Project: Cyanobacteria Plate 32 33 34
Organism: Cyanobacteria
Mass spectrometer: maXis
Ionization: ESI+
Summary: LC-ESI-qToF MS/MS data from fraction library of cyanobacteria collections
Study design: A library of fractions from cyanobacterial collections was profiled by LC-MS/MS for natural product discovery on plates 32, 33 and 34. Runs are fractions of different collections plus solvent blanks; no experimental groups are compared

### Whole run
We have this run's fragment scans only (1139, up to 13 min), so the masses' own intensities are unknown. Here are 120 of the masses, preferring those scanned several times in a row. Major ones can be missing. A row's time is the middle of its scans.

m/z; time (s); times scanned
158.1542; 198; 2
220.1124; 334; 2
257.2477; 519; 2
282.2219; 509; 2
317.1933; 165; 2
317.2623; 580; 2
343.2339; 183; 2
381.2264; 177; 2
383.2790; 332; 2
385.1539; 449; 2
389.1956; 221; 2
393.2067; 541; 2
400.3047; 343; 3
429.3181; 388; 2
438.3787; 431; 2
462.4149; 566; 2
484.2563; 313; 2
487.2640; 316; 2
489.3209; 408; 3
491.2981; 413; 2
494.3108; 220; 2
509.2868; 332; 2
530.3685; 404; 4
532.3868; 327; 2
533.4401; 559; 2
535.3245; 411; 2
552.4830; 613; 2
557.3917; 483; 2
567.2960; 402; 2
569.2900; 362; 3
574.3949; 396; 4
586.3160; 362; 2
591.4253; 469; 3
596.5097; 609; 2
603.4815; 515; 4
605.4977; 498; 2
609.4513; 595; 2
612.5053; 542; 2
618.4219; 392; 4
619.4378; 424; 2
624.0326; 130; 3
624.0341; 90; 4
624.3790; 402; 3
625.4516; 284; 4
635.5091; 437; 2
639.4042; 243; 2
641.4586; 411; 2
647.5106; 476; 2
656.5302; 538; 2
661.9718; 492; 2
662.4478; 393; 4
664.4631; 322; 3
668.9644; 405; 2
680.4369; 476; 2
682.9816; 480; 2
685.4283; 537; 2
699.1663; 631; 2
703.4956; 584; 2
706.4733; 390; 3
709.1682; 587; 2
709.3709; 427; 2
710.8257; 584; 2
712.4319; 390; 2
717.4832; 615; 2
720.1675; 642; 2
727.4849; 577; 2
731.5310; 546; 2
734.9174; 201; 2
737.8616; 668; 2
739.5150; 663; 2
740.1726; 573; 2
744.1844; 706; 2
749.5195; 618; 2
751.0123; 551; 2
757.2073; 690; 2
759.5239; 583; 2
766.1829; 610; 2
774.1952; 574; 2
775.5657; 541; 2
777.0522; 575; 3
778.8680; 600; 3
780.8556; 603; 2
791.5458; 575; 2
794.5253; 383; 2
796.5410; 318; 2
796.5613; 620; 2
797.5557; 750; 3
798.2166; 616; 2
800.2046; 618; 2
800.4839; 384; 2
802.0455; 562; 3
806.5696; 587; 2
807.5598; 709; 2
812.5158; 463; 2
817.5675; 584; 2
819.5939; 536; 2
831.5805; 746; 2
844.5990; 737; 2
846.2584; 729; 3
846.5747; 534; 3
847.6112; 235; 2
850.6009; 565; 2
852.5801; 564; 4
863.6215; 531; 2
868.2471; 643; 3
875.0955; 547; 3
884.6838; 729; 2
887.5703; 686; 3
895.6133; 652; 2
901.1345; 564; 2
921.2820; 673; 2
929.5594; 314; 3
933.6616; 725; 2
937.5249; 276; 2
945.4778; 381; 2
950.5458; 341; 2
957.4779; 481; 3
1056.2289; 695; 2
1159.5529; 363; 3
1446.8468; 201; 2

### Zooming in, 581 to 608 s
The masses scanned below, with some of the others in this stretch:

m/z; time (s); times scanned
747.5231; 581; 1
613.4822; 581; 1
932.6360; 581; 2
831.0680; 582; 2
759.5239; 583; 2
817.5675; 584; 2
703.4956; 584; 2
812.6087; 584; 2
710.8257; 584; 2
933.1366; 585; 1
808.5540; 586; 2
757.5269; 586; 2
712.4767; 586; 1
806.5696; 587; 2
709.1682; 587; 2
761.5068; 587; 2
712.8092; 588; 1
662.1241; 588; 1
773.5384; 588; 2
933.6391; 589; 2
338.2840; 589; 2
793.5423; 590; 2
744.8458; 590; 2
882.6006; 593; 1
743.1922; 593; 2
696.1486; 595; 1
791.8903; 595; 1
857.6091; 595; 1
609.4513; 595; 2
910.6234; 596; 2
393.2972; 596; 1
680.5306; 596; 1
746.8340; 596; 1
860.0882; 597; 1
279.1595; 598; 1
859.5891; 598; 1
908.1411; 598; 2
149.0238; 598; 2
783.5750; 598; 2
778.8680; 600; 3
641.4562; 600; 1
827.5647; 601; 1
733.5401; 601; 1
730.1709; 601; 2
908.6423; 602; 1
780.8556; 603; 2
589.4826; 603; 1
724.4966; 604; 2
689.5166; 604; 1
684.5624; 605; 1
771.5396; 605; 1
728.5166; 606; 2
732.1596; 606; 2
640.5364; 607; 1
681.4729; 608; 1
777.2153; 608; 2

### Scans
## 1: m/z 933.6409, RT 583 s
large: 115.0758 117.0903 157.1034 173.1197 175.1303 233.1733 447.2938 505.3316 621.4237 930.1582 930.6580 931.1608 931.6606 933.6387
Low-mass fragments fit 115.0758 C6H11O2+.

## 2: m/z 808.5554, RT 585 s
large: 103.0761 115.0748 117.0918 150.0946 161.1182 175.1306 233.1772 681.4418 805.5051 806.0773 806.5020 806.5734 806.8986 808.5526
Low-mass fragments fit 117.0918 C6H13O2+, 103.0761 C5H11O2+.

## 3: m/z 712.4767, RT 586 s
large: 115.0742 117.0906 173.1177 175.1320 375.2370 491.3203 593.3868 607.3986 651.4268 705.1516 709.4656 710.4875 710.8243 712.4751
No annotation.

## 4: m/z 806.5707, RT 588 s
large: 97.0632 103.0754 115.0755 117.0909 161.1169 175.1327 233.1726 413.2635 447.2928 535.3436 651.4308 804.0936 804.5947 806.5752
Ion C46H81NO8P+, likely [M+H]+ of C46H80NO8P; structure open. Class: Glycerophospholipids. A better scan would help confirm this.
Annotated peaks: 103.0754 = C5H11O2+ | 115.0755 = C6H11O2+ | 117.0909 = C6H13O2+ | 413.2635 = C19H42O7P+ | 535.3436 = C30H50NO5P+• | 806.5752 = C46H81NO8P+ (precursor)

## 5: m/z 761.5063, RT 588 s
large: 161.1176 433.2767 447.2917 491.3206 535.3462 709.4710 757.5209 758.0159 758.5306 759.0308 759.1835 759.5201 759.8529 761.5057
No confident match or formula.

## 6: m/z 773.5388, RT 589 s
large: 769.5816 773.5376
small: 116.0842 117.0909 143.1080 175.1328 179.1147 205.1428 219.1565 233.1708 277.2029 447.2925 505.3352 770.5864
Not annotated.

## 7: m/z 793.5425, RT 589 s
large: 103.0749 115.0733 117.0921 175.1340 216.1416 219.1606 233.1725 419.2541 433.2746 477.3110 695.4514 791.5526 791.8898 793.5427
Ion formula probably C40H82KO12+. Another ion of the same compound would help confirm this.

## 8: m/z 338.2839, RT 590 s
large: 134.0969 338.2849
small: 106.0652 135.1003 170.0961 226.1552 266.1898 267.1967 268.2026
[M+H]+ of C24H35N, probably CC(C)(C)CC(C)(C)c1ccc(Nc2ccc(C(C)(C)C)cc2)cc1. Class: Benzene and substituted derivatives.
Annotated peaks: 134.0969 = C9H12N+ | 266.1898 = C19H24N+ (*C(C)(C)c1ccc(Nc2ccc(C(C)(C)C)cc2)cc1) | 267.1967 = C19H25N+• | 338.2849 = C24H36N+ (precursor)
Candidates for C24H35N [M+H]+, with the chance of each: CC(C)(C)CC(C)(C)c1ccc(Nc2ccc(C(C)(C)C)cc2)cc1: 0.75 | other: 0.25

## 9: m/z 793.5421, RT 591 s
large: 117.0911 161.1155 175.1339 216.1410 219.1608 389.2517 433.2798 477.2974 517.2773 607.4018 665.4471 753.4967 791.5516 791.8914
Ion formula probably C40H82KO12+. Another ion of the same compound would help confirm this.

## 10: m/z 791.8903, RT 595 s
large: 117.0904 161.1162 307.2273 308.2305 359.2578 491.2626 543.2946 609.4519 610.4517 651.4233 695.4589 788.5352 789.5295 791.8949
No annotation.

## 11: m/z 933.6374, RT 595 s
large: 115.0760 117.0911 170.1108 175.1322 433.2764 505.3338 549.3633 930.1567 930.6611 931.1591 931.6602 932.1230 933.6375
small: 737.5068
Low-mass fragments fit 115.0760 C6H11O2+.

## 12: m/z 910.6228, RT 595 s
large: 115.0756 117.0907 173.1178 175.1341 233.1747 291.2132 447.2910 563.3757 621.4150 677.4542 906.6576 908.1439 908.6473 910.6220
Low-mass fragments fit 115.0756 C6H11O2+.

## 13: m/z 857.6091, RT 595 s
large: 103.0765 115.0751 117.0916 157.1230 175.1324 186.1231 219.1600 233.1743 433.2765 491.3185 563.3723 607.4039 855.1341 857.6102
Low-mass fragments fit 157.1230 C9H17O2+, 117.0916 C6H13O2+.

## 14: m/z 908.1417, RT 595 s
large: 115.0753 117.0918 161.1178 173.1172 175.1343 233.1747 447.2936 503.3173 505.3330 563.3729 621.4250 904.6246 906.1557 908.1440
Low-mass fragments fit 117.0918 C6H13O2+.

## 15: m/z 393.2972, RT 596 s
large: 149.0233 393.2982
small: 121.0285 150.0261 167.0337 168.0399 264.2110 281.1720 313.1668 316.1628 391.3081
Ion C22H42NaO4+, likely [M+Na]+ of C22H42O4; structure open.

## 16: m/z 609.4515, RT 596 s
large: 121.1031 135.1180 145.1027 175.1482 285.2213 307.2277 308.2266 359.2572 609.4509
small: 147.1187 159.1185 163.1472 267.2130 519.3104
Ion formula C39H61O5+; adduct and structure open.
Annotated peaks: 163.1472 = C12H19+ | 175.1482 = C13H19+ | 285.2213 = C20H29O+ | 307.2277 = C19H31O3+ | 359.2572 = C23H35O3+ | 609.4509 = C39H61O5+ (precursor)

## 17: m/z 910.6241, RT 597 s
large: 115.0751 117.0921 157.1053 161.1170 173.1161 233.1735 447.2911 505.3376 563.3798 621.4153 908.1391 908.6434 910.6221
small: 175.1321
No confident match or formula.

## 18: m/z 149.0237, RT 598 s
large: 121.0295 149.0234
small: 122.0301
Ion formula probably C8H5O3+. A better scan would help confirm this.

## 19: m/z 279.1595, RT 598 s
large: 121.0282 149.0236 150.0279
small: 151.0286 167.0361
Ion C16H23O4+, likely [M+H]+ of C16H22O4; structure open. Class: Benzene and substituted derivatives.
Annotated peaks: 121.0282 = C7H5O2+ (C9H18O2 lost) | 149.0236 = C8H5O3+ (C8H18O lost)
Candidates for C16H22O4 [M+H]+, with the chance of each: di-sec-butyl phthalate, CCC(C)OC(=O)c1ccccc1C(=O)OC(C)CC: 0.23 | Diisobutyl phthalate, CC(C)COC(=O)c1ccccc1C(=O)OCC(C)C: 0.10 | Butyl isobutyl phthalate, CCCCOC(=O)c1ccccc1C(=O)OCC(C)C: 0.04 | other: 0.63

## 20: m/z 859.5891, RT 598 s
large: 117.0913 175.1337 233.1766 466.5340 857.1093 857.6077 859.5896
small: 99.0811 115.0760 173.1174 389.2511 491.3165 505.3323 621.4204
Low-mass fragments fit 115.0760 C6H11O2+, 99.0811 C6H11O+.

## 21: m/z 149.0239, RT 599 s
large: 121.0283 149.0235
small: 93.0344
Ion formula C8H5O3+; adduct and structure open.
Annotated peaks: 93.0344 = C6H5O+ (C2O2 lost) | 121.0283 = C7H5O2+ (CO lost) | 149.0235 = C8H5O3+ (precursor)

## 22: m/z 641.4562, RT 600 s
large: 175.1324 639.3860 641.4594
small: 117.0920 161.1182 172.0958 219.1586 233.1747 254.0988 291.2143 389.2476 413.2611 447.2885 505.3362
Low-mass fragments fit 117.0920 C6H13O2+.

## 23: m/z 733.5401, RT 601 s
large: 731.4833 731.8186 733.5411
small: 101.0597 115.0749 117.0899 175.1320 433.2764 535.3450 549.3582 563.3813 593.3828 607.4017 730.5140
Ion formula probably C38H78NaO11+. Another ion of the same compound would help confirm this.
Annotated peaks: 101.0597 = C5H9O2+ | 115.0749 = C6H11O2+ | 117.0899 = C6H13O2+ | 433.2764 = C20H42NaO8+ | 535.3450 = C25H52NaO10+ (C13H26O lost) | 549.3582 = C26H54NaO10+ (C12H24O lost) | 593.3828 = C28H58NaO11+ (C10H20 lost) | 607.4017 = C29H60NaO11+ (C9H18 lost) | 733.5411 = C38H78NaO11+ (precursor)

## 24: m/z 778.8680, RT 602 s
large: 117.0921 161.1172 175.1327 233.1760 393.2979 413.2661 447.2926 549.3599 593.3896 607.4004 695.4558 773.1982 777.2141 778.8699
No annotation.

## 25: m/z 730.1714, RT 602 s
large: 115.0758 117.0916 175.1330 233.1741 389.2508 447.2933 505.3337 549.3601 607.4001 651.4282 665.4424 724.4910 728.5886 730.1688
Low-mass fragments fit 117.0916 C6H13O2+, 115.0758 C6H11O2+.

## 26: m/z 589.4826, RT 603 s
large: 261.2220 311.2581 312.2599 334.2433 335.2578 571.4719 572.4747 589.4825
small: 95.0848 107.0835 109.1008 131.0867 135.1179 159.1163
Mass differences fit H2O to 571.4719. Low-mass fragments fit 159.1163 C12H15+, 109.1008 C8H13+, 95.0848 C7H11+.

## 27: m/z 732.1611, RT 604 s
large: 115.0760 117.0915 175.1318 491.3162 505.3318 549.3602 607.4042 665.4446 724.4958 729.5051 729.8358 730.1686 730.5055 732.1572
Low-mass fragments fit 117.0915 C6H13O2+, 115.0760 C6H11O2+.

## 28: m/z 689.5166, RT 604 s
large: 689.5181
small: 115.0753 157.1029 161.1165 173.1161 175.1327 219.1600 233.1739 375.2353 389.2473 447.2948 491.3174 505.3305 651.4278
Ion formula probably C36H74NaO10+. Another ion of the same compound would help confirm this.

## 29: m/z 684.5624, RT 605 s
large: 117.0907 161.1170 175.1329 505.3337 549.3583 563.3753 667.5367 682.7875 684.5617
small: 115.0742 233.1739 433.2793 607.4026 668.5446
Ion formula C36H78NO10+; adduct and structure open. A better scan would help confirm this.

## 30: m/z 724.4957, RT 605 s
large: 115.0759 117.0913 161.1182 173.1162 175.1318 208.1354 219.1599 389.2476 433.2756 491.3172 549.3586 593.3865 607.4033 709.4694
Low-mass fragments fit 117.0913 C6H13O2+, 115.0759 C6H11O2+. Formula candidates: C47H66NO5+ 0.08.

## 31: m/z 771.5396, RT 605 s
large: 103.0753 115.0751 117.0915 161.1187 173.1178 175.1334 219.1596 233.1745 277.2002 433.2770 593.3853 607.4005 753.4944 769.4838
Low-mass fragments fit 117.0915 C6H13O2+.

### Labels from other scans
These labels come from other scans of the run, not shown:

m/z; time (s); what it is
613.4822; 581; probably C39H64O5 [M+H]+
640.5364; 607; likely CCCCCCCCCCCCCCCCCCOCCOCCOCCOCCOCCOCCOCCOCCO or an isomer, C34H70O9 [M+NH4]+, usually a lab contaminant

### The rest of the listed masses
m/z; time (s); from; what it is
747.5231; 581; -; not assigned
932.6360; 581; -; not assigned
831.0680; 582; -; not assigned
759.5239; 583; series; probably an ethoxylated polymer, one of a series with steps of C2H4O
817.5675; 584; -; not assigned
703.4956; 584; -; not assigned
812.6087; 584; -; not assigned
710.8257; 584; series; probably an ethoxylated polymer, one of a series with steps of C2H4O
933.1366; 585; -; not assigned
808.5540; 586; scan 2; not assigned
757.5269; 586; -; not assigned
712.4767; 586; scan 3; not assigned
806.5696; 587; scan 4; probably C46H80NO8P [M+H]+
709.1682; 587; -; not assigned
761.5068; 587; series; probably an ethoxylated polymer, one of a series with steps of C2H4O
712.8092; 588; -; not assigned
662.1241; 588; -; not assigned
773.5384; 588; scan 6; not assigned
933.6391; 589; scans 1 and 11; not assigned
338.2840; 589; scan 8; likely CC(C)(C)CC(C)(C)c1ccc(Nc2ccc(C(C)(C)C)cc2)cc1, C24H35N [M+H]+, usually a lab contaminant
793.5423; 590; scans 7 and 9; tentatively C40H82KO12+, in a PEG-type series, so probably a contaminant
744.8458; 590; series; probably an ethoxylated polymer, one of a series with steps of C2H4O
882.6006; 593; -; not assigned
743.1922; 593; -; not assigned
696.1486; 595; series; probably an ethoxylated polymer, one of a series with steps of C2H4O
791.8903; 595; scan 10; not assigned
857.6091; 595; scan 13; not assigned
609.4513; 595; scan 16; C39H61O5+
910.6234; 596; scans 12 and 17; not assigned
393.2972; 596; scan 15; probably C22H42O4 [M+Na]+
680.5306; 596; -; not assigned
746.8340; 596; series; probably an ethoxylated polymer, one of a series with steps of C2H4O
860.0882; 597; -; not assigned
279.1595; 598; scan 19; probably C16H22O4 [M+H]+
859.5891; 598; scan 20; not assigned
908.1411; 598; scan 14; not assigned
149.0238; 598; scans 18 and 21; tentatively C8H5O3+
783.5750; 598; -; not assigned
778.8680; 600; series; probably an ethoxylated polymer, one of a series with steps of C2H4O
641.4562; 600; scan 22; not assigned
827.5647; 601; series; probably an ethoxylated polymer, one of a series with steps of C2H4O
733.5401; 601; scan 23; tentatively C38H78NaO11+
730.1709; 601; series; probably an ethoxylated polymer, one of a series with steps of C2H4O
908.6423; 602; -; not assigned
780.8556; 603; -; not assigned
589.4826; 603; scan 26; not assigned
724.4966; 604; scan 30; not assigned
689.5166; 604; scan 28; tentatively C36H74NaO10+
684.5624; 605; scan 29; probably C36H78NO10+
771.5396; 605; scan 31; not assigned
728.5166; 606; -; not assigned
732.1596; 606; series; probably an ethoxylated polymer, one of a series with steps of C2H4O
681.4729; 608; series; probably an ethoxylated polymer, one of a series with steps of C2H4O
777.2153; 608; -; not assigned